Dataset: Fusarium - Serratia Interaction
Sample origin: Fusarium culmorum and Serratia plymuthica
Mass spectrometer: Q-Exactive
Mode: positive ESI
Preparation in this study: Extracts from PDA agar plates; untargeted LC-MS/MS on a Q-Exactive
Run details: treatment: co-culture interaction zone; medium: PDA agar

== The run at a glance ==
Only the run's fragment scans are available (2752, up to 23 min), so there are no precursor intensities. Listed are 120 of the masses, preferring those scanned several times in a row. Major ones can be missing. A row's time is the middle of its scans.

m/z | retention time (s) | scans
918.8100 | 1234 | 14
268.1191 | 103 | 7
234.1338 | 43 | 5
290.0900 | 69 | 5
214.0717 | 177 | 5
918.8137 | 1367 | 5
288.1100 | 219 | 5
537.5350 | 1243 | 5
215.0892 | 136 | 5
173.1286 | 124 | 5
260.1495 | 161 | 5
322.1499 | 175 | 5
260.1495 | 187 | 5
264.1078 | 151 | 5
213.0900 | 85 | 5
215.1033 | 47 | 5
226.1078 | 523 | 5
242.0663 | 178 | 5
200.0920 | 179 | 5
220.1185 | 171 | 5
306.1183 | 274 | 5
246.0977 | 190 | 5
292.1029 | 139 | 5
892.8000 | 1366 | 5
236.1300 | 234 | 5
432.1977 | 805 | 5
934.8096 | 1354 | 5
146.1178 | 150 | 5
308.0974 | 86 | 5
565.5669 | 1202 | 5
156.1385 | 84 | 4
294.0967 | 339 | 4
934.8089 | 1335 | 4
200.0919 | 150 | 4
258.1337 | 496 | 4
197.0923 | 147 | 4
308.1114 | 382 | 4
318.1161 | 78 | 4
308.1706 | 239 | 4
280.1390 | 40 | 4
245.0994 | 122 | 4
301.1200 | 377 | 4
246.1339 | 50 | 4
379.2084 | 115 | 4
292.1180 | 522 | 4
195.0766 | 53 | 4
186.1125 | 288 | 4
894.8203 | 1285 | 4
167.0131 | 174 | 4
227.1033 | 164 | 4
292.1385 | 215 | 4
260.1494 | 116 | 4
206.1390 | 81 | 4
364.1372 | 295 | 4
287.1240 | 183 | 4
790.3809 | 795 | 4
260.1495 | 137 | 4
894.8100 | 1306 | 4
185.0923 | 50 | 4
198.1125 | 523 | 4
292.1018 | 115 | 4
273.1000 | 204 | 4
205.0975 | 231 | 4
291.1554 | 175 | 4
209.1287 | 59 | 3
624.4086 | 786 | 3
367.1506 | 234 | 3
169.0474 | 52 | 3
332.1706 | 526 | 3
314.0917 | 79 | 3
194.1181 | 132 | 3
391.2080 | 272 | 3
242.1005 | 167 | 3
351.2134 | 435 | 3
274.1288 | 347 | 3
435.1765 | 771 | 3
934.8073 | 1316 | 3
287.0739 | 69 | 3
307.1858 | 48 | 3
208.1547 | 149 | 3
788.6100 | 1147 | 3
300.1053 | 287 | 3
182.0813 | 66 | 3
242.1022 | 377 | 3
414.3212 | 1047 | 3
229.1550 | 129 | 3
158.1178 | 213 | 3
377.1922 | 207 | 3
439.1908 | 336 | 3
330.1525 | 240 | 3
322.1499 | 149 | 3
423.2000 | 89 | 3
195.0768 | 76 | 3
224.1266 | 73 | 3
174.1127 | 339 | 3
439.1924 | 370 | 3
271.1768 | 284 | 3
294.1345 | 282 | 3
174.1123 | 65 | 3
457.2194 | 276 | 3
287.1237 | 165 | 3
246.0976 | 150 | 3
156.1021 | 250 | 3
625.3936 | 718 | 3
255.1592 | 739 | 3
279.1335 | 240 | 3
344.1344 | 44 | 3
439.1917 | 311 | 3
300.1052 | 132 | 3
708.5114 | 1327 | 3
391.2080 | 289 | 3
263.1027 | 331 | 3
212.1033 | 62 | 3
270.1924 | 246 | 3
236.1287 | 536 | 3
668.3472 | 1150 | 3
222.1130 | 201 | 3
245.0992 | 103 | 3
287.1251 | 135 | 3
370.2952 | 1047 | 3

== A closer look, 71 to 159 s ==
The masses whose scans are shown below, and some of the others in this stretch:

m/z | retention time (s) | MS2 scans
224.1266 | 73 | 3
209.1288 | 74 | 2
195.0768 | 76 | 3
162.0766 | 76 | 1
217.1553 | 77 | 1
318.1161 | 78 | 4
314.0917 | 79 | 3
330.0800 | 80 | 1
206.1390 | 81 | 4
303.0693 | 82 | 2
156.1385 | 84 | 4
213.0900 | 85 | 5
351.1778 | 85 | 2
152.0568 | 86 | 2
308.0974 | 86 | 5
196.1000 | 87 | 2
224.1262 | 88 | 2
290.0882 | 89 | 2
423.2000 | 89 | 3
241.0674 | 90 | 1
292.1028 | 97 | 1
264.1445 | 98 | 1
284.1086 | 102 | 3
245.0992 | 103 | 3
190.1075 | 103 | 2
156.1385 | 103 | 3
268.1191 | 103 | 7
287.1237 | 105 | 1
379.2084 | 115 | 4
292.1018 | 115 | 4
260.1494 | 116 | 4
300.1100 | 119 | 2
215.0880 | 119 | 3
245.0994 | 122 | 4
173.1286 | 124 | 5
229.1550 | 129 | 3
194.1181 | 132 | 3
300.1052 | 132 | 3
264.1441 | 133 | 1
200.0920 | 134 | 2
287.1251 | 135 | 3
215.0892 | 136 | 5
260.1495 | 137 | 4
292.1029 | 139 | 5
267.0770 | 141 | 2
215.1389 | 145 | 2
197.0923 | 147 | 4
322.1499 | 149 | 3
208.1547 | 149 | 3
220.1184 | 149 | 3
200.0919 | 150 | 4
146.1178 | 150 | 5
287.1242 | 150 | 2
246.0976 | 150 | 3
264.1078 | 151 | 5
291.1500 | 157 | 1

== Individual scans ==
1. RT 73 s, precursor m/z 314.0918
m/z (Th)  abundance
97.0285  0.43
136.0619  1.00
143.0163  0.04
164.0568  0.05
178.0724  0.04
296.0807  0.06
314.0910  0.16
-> Putatively 5'-Deoxy-5'-(methylsulfinyl)adenosine (C11H15N5O4S, [M+H]+): CS(=O)CC1OC(n2cnc3c(N)ncnc32)C(O)C1O.
Peak assignments:
  97.0285 = C5H5O2+
  136.0619 = C5H6N5+ protonated adenine
  143.0163 = C6H7O2S+
  164.0568 = C6H6N5O+
  178.0724 = C7H8N5O+
  314.0910 = precursor

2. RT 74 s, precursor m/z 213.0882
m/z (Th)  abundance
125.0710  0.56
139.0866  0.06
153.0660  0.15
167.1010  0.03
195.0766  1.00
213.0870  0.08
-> [M+H]+ of C9H12N2O4; a weak lead is O=C(O)CC1NC(=O)C2CCCN2C1=O or something close to it. Class: Carboxylic acids and derivatives.
Peak assignments:
  125.0710 = C6H9N2O+ (C3H4O3 lost)
  139.0866 = C7H11N2O+ (C2H2O3 lost)
  153.0660 = C7H9N2O2+ (C2H4O2 lost)
  195.0766 = C9H11N2O3+ (H2O lost)
  213.0870 = precursor

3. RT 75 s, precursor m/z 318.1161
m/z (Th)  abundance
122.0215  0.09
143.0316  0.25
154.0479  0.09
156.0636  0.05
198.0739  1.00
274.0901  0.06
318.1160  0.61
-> C11H21NNaO8+; most likely C11H21NO8 as [M+Na]+. No structure assigned.
Peak assignments:
  122.0215 = C4H5NNaO2+
  143.0316 = C4H8NaO4+
  154.0479 = C5H9NNaO3+
  156.0636 = C5H11NNaO3+
  198.0739 = C7H13NNaO4+
  274.0901 = C9H17NNaO7+ (C2H4O lost)
  318.1160 = precursor

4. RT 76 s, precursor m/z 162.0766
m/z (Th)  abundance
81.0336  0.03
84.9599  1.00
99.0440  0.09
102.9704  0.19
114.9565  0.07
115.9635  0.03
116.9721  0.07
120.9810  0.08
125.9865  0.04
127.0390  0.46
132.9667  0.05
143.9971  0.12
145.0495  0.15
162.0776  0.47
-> C6H12NO4+; most likely C6H8O4 as [M+NH4]+. No structure assigned. Some main peaks are unassigned, so the spectrum may be mixed.

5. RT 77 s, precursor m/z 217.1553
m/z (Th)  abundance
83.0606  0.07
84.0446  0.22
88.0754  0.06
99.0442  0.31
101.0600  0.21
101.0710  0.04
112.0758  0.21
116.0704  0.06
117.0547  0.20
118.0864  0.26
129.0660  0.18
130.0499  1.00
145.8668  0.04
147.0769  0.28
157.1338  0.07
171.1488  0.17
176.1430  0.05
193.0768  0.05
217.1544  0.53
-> C10H21N2O3+; most likely C10H20N2O3 as [M+H]+. No structure assigned. Class: Carboxylic acids and derivatives.
Peak assignments:
  83.0606 = C4H7N2+
  84.0446 = C4H6NO+
  88.0754 = C4H10NO+
  99.0442 = C5H7O2+
  101.0600 = C5H9O2+
  101.0710 = C4H9N2O+
  112.0758 = C6H10NO+
  116.0704 = C5H10NO2+
  117.0547 = C5H9O3+
  118.0864 = C5H12NO2+ (C5H9NO lost)
  129.0660 = C5H9N2O2+ (C5H12O lost)
  130.0499 = C5H8NO3+ (C5H13N lost)
  147.0769 = C5H11N2O3+ (C5H10 lost)
  157.1338 = C8H17N2O+ (C2H4O2 lost)
  171.1488 = C9H19N2O+ (CH2O2 lost)
  217.1544 = precursor

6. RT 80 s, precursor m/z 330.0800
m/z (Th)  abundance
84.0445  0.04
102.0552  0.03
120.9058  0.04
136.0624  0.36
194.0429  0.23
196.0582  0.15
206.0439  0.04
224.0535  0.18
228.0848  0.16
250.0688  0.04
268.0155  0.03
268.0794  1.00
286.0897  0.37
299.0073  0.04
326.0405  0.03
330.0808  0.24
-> C11H17NNaO9+; most likely C11H17NO9 as [M+Na]+. No structure assigned.
Peak assignments:
  84.0445 = C4H6NO+
  194.0429 = C7H9NNaO4+
  196.0582 = C7H11NNaO4+
  224.0535 = C8H11NNaO5+
  228.0848 = C8H15NNaO5+
  268.0794 = C10H15NNaO6+ (CH2O3 lost)
  286.0897 = C10H17NNaO7+ (CO2 lost)
  330.0808 = precursor

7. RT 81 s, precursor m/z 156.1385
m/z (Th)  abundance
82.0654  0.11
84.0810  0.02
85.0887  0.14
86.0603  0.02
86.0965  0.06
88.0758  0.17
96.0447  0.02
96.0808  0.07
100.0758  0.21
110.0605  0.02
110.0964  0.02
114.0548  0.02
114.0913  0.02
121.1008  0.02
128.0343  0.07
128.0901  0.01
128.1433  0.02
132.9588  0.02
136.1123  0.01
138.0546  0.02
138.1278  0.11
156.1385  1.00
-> Ion formula C9H18NO+; adduct and structure open.
Peak assignments:
  82.0654 = C5H8N+ (C4H10O lost)
  84.0810 = C5H10N+ (C4H8O lost)
  86.0603 = C4H8NO+ (C5H10 lost)
  86.0965 = C5H12N+ (C4H6O lost)
  88.0758 = C4H10NO+ (C5H8 lost)
  96.0808 = C6H10N+ (C3H8O lost)
  100.0758 = C5H10NO+ (C4H8 lost)
  110.0964 = C7H12N+ (C2H6O lost)
  114.0913 = C6H12NO+ (C3H6 lost)
  121.1008 = C9H13+ (H2O + NH3 lost)
  128.1433 = C8H18N+ (CO lost)
  138.1278 = C9H16N+ (H2O lost)
  156.1385 = precursor

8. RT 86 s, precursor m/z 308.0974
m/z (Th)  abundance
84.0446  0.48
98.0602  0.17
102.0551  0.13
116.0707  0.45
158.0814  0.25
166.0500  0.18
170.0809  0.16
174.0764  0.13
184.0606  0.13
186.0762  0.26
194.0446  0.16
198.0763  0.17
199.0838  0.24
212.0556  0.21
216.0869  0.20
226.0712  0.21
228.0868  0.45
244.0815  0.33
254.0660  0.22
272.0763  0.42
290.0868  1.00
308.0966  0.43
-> Ion formula C11H18NO9+; adduct and structure open.
Peak assignments:
  84.0446 = C4H6NO+
  98.0602 = C5H8NO+
  102.0551 = C4H8NO2+
  116.0707 = C5H10NO2+
  158.0814 = C7H12NO3+
  166.0500 = C8H8NO3+
  170.0809 = C8H12NO3+
  174.0764 = C7H12NO4+
  184.0606 = C8H10NO4+
  186.0762 = C8H12NO4+
  194.0446 = C9H8NO4+
  198.0763 = C9H12NO4+
  199.0838 = C9H13NO4+•
  212.0556 = C9H10NO5+
  216.0869 = C9H14NO5+ (C2H4O4 lost)
  226.0712 = C10H12NO5+
  228.0868 = C10H14NO5+ (CH4O4 lost)
  244.0815 = C10H14NO6+ (CH2O2 + H2O lost)
  254.0660 = C11H12NO6+ (3 H2O lost)
  272.0763 = C11H14NO7+ (2 H2O lost)
  290.0868 = C11H16NO8+ (H2O lost)
  308.0966 = precursor

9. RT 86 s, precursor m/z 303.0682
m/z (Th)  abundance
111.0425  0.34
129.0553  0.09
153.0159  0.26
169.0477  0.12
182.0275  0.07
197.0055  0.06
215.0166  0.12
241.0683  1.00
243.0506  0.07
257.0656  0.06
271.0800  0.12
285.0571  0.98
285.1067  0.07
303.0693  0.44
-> C10H16NaO9+; most likely C10H16O9 as [M+Na]+. No structure assigned.
Peak assignments:
  111.0425 = C4H8NaO2+
  129.0553 = C6H9O3+
  153.0159 = C5H6NaO4+
  169.0477 = C6H10NaO4+
  197.0055 = C6H6NaO6+
  215.0166 = C6H8NaO7+ (C4H8O2 lost)
  241.0683 = C9H14NaO6+ (CH2O3 lost)
  243.0506 = C10H11O7+
  285.0571 = C10H14NaO8+ (H2O lost)
  303.0693 = precursor

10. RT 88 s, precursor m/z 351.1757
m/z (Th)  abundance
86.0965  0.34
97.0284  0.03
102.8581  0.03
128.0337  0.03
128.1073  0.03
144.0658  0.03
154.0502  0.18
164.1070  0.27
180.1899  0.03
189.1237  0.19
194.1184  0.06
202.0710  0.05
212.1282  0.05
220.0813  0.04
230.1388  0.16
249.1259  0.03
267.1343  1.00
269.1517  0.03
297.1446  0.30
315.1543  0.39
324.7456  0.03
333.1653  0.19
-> C14H27N2O8+; most likely C14H26N2O8 as [M+H]+. No structure assigned. Class: Carboxylic acids and derivatives.
Peak assignments:
  86.0965 = C5H12N+
  154.0502 = C7H8NO3+
  164.1070 = C10H14NO+
  189.1237 = C8H17N2O3+
  194.1184 = C11H16NO2+
  202.0710 = C8H12NO5+
  212.1282 = C11H18NO3+
  220.0813 = C8H14NO6+
  230.1388 = C11H20NO4+
  267.1343 = C13H19N2O4+
  297.1446 = C14H21N2O5+ (3 H2O lost)
  315.1543 = C14H23N2O6+ (2 H2O lost)
  333.1653 = C14H25N2O7+ (H2O lost)
Chance of each structure for C14H26N2O8 [M+H]+:
  10% CC(C)CC(NCC(=O)C(O)C(O)C(O)CO)C(=O)NCC(=O)O (in silico)
  3% CC(C)CC(NC(C=O)C(O)C(O)C(O)CO)C(=O)NCC(=O)O (in silico)
  87% something else

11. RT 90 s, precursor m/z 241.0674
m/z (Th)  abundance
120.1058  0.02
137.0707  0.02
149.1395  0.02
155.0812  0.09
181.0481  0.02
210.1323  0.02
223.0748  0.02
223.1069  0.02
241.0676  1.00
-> Best ion formula, uncertain: C9H14NaO6+. This scan alone may not settle the call.

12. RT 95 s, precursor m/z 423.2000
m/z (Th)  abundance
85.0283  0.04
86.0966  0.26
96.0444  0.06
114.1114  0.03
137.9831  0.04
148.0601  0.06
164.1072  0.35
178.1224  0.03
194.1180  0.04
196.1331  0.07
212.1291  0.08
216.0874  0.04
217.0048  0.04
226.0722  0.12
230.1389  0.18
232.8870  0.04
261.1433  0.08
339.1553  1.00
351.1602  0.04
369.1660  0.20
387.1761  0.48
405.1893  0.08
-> C17H31N2O10+; most likely C17H30N2O10 as [M+H]+. No structure assigned.
Peak assignments:
  86.0966 = C5H12N+
  96.0444 = C5H6NO+
  148.0601 = C5H10NO4+
  164.1072 = C10H14NO+
  194.1180 = C11H16NO2+
  196.1331 = C11H18NO2+
  212.1291 = C11H18NO3+
  216.0874 = C9H14NO5+
  226.0722 = C10H12NO5+
  230.1389 = C11H20NO4+
  339.1553 = C16H23N2O6+
  369.1660 = C17H25N2O7+ (3 H2O lost)
  387.1761 = C17H27N2O8+ (2 H2O lost)
Chance of each structure for C17H30N2O10 [M+H]+:
  14% CC(C)CC(NCC(=O)C(O)C(O)C(O)CO)C(=O)NC(CCC(=O)O)C(=O)O (in silico)
  5% N-Fructosyl isoleucylglutamate, CCC(C)C(NCC1(O)OCC(O)C(O)C1O)C(=O)NC(CCC(=O)O)C(=O)O
  3% CCC(C)C(NCC(=O)C(O)C(O)C(O)CO)C(=O)NC(CCC(=O)O)C(=O)O (in silico)
  78% something else

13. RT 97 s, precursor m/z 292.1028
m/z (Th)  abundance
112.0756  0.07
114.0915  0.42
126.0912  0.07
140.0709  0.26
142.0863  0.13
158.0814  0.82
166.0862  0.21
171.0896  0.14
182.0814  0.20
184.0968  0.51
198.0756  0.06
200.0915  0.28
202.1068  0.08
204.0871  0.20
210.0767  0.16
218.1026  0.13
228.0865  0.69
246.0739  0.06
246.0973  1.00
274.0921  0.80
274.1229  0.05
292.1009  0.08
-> Ion formula C11H18NO8+; adduct and structure open. Class: Carboxylic acids and derivatives.
Peak assignments:
  112.0756 = C6H10NO+
  114.0915 = C6H12NO+
  126.0912 = C7H12NO+
  140.0709 = C7H10NO2+
  142.0863 = C7H12NO2+
  158.0814 = C7H12NO3+
  166.0862 = C9H12NO2+
  182.0814 = C9H12NO3+
  184.0968 = C9H14NO3+
  198.0756 = C9H12NO4+ (C2H6O4 lost)
  200.0915 = C9H14NO4+ (C2H4O4 lost)
  202.1068 = C9H16NO4+ (C2H2O4 lost)
  204.0871 = C8H14NO5+ (C3H4O3 lost)
  210.0767 = C10H12NO4+
  218.1026 = C9H16NO5+ (C2H2O3 lost)
  228.0865 = C10H14NO5+ (CH2O2 + H2O lost)
  246.0973 = C10H16NO6+ (CH2O2 lost)
  274.0921 = C11H16NO7+ (H2O lost)
  292.1009 = precursor

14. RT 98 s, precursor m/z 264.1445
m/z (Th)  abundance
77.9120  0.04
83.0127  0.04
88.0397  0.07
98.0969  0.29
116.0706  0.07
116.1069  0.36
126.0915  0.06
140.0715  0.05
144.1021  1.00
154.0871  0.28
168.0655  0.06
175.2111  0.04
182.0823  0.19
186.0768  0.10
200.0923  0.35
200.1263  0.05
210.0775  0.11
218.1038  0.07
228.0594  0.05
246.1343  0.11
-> C11H22NO6+; most likely C11H21NO6 as [M+H]+. No structure assigned. Class: Carboxylic acids and derivatives.
Peak assignments:
  83.0127 = C4H3O2+
  88.0397 = C3H6NO2+
  98.0969 = C6H12N+
  116.0706 = C5H10NO2+
  116.1069 = C6H14NO+
  126.0915 = C7H12NO+
  140.0715 = C7H10NO2+
  144.1021 = C7H14NO2+
  154.0871 = C8H12NO2+
  168.0655 = C8H10NO3+
  186.0768 = C8H12NO4+
  200.0923 = C9H14NO4+
  246.1343 = C11H20NO5+ (H2O lost)

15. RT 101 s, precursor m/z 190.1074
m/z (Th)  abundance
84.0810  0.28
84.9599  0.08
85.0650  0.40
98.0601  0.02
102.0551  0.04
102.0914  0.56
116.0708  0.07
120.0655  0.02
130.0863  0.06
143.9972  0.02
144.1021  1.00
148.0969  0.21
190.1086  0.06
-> Ion formula C8H16NO4+; adduct and structure open.
Peak assignments:
  84.0810 = C5H10N+
  85.0650 = C5H9O+
  102.0551 = C4H8NO2+ (C4H8O2 lost)
  102.0914 = C5H12NO+ (C3H4O3 lost)
  116.0708 = C5H10NO2+ (C3H6O2 lost)
  130.0863 = C6H12NO2+ (C2H4O2 lost)
  144.1021 = C7H14NO2+ (CH2O2 lost)
  148.0969 = C6H14NO3+ (C2H2O lost)
  190.1086 = precursor

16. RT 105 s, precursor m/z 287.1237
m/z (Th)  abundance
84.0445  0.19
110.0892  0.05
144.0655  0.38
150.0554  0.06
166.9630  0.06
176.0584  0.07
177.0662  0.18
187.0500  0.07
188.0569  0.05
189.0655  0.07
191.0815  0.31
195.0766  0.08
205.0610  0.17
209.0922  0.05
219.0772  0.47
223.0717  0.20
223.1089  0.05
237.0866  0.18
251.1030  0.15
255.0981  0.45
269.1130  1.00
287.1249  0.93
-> C12H19N2O6+; most likely C12H18N2O6 as [M+H]+. No structure assigned.
Peak assignments:
  84.0445 = C4H6NO+
  144.0655 = C6H10NO3+
  150.0554 = C8H8NO2+
  177.0662 = C9H9N2O2+
  187.0500 = C10H7N2O2+
  189.0655 = C10H9N2O2+
  191.0815 = C10H11N2O2+
  195.0766 = C9H11N2O3+ (C3H8O3 lost)
  205.0610 = C10H9N2O3+
  209.0922 = C10H13N2O3+ (C2H6O3 lost)
  219.0772 = C11H11N2O3+
  223.0717 = C10H11N2O4+
  223.1089 = C11H15N2O3+ (CH2O2 + H2O lost)
  237.0866 = C11H13N2O4+
  251.1030 = C12H15N2O4+ (2 H2O lost)
  255.0981 = C11H15N2O5+ (CH4O lost)
  269.1130 = C12H17N2O5+ (H2O lost)
  287.1249 = precursor

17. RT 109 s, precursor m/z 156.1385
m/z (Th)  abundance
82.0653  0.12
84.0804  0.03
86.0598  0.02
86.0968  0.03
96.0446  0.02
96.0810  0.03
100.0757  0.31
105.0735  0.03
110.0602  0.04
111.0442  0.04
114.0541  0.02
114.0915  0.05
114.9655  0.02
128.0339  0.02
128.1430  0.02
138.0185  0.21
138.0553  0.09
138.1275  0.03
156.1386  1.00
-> Ion formula C9H18NO+; adduct and structure open.
Peak assignments:
  82.0653 = C5H8N+ (C4H10O lost)
  84.0804 = C5H10N+ (C4H8O lost)
  86.0598 = C4H8NO+ (C5H10 lost)
  86.0968 = C5H12N+ (C4H6O lost)
  96.0810 = C6H10N+ (C3H8O lost)
  100.0757 = C5H10NO+ (C4H8 lost)
  114.0915 = C6H12NO+ (C3H6 lost)
  128.1430 = C8H18N+ (CO lost)
  138.1275 = C9H16N+ (H2O lost)
  156.1386 = precursor

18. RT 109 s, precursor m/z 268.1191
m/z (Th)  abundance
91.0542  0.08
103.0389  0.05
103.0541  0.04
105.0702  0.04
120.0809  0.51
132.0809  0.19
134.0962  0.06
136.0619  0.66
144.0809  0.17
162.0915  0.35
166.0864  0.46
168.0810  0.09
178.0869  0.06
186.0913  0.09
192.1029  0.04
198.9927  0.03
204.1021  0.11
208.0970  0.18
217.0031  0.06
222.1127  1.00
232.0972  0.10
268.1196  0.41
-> C13H18NO5+; most likely C13H17NO5 as [M+H]+. No structure assigned. Class: Carboxylic acids and derivatives.
Peak assignments:
  91.0542 = C7H7+
  103.0389 = C4H7O3+
  103.0541 = C8H7+
  120.0809 = C8H10N+
  132.0809 = C9H10N+
  134.0962 = C9H12N+
  144.0809 = C10H10N+
  162.0915 = C10H12NO+
  166.0864 = C9H12NO2+
  168.0810 = C12H10N+
  178.0869 = C10H12NO2+ (C3H6O3 lost)
  186.0913 = C12H12NO+
  204.1021 = C12H14NO2+ (CH2O2 + H2O lost)
  208.0970 = C11H14NO3+ (C2H4O2 lost)
  222.1127 = C12H16NO3+ (CH2O2 lost)
  232.0972 = C13H14NO3+ (2 H2O lost)
  268.1196 = precursor

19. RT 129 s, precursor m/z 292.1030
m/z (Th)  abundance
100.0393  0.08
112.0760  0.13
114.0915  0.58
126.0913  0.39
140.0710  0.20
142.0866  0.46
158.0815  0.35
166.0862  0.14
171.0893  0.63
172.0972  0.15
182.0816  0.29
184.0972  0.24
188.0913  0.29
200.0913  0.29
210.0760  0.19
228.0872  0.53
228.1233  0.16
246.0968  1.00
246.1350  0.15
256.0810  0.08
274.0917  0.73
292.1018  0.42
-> Ion formula C11H18NO8+; adduct and structure open. Class: Carboxylic acids and derivatives.
Peak assignments:
  100.0393 = C4H6NO2+
  112.0760 = C6H10NO+
  114.0915 = C6H12NO+
  126.0913 = C7H12NO+
  140.0710 = C7H10NO2+
  142.0866 = C7H12NO2+
  158.0815 = C7H12NO3+
  166.0862 = C9H12NO2+
  172.0972 = C8H14NO3+
  182.0816 = C9H12NO3+
  184.0972 = C9H14NO3+
  188.0913 = C8H14NO4+
  200.0913 = C9H14NO4+ (C2H4O4 lost)
  210.0760 = C10H12NO4+
  228.0872 = C10H14NO5+ (CH2O2 + H2O lost)
  246.0968 = C10H16NO6+ (CH2O2 lost)
  256.0810 = C11H14NO6+ (2 H2O lost)
  274.0917 = C11H16NO7+ (H2O lost)
  292.1018 = precursor

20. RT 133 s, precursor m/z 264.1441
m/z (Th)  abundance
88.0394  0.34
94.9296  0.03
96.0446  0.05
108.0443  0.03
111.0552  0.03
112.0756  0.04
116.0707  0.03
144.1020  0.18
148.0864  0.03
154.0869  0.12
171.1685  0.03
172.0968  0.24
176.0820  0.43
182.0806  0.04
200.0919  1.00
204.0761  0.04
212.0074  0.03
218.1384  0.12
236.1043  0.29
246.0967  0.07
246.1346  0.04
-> Ion formula C11H22NO6+; adduct and structure open.
Peak assignments:
  88.0394 = C3H6NO2+
  96.0446 = C5H6NO+
  144.1020 = C7H14NO2+
  154.0869 = C8H12NO2+
  172.0968 = C8H14NO3+ (C3H8O3 lost)
  200.0919 = C9H14NO4+
  218.1384 = C10H20NO4+ (CH2O2 lost)

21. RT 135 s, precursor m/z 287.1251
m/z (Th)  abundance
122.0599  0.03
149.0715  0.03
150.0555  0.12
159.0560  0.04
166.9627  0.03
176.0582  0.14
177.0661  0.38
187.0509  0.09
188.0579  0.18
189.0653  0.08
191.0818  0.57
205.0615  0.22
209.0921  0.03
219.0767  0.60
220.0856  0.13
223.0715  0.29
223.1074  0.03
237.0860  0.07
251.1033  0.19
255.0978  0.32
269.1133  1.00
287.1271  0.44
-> C12H19N2O6+; most likely C12H18N2O6 as [M+H]+. No structure assigned.
Peak assignments:
  150.0555 = C8H8NO2+
  176.0582 = C9H8N2O2+•
  177.0661 = C9H9N2O2+
  187.0509 = C10H7N2O2+
  188.0579 = C10H8N2O2+•
  189.0653 = C10H9N2O2+
  191.0818 = C10H11N2O2+
  205.0615 = C10H9N2O3+
  219.0767 = C11H11N2O3+
  223.0715 = C10H11N2O4+
  237.0860 = C11H13N2O4+
  251.1033 = C12H15N2O4+ (2 H2O lost)
  255.0978 = C11H15N2O5+ (CH4O lost)
  269.1133 = C12H17N2O5+ (H2O lost)
  287.1271 = precursor

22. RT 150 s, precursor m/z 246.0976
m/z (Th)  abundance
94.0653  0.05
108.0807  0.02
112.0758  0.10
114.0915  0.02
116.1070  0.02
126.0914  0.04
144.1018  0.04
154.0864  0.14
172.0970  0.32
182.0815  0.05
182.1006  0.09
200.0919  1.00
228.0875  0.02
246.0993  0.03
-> Ion formula C10H16NO6+; adduct and structure open. Class: Carboxylic acids and derivatives.
Peak assignments:
  94.0653 = C6H8N+
  112.0758 = C6H10NO+
  126.0914 = C7H12NO+
  144.1018 = C7H14NO2+
  154.0864 = C8H12NO2+ (C2H4O4 lost)
  172.0970 = C8H14NO3+ (C2H2O3 lost)
  182.0815 = C9H12NO3+ (CH2O2 + H2O lost)
  200.0919 = C9H14NO4+ (CH2O2 lost)
  246.0993 = precursor

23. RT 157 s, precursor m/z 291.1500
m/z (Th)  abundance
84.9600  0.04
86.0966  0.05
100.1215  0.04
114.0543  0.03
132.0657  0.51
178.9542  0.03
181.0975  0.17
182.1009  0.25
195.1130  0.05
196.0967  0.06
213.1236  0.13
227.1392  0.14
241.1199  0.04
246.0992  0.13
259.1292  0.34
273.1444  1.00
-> Fragments with one fitting formula: 132.0657 C5H10NO3+, 86.0966 C5H12N+. Formula: undetermined. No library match.

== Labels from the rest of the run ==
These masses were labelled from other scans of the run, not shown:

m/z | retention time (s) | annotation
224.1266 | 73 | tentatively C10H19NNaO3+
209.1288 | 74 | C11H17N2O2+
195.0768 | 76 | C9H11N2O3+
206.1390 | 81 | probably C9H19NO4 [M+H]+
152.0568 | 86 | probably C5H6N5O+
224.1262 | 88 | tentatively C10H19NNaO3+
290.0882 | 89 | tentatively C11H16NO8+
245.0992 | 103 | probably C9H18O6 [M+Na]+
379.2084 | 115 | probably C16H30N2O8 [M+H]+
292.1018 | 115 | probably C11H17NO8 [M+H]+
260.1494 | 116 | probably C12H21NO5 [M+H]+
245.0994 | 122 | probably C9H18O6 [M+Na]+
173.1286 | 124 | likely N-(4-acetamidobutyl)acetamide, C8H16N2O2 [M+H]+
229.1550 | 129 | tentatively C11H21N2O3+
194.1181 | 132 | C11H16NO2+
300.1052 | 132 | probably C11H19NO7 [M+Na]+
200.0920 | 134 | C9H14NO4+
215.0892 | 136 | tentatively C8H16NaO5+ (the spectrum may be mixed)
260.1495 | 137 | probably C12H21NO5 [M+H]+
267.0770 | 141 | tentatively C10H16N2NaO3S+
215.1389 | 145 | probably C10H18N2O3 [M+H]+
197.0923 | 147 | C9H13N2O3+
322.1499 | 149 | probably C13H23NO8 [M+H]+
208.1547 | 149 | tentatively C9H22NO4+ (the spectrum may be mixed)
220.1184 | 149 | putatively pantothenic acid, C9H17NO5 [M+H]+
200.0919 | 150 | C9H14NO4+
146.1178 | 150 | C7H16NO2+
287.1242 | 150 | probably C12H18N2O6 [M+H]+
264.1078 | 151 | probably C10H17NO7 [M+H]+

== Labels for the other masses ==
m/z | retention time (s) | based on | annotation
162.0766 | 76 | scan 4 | probably C6H8O4 [M+NH4]+ (the spectrum may be mixed)
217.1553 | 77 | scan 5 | probably C10H20N2O3 [M+H]+
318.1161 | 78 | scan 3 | probably C11H21NO8 [M+Na]+
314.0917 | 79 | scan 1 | putatively 5'-Deoxy-5'-(methylsulfinyl)adenosine, C11H15N5O4S [M+H]+
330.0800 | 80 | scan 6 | probably C11H17NO9 [M+Na]+
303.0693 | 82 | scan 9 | probably C10H16O9 [M+Na]+
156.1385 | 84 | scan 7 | C9H18NO+
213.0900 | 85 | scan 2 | tentatively O=C(O)CC1NC(=O)C2CCCN2C1=O or an isomer, C9H12N2O4 [M+H]+
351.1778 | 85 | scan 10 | probably C14H26N2O8 [M+H]+
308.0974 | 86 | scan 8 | C11H18NO9+
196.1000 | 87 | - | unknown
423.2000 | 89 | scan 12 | probably C17H30N2O10 [M+H]+
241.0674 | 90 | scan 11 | tentatively C9H14NaO6+
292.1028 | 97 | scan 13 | C11H18NO8+
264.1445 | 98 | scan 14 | probably C11H21NO6 [M+H]+
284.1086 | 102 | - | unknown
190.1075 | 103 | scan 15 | C8H16NO4+
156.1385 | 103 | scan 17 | C9H18NO+
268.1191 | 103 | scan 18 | probably C13H17NO5 [M+H]+
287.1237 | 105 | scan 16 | probably C12H18N2O6 [M+H]+
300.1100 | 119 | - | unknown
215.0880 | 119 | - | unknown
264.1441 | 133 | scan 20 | C11H22NO6+
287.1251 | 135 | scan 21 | probably C12H18N2O6 [M+H]+
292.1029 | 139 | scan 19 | C11H18NO8+
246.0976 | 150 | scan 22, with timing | probably [M+H-H2O]+ of the molecule that gives 264.1078 (C10H17NO7)
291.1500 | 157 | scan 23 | unknown

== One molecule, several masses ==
- At 151 s, 2 masses probably come from one molecule, C10H17NO7: 264.1078 [M+H]+ and 246.0976 [M+H-H2O]+.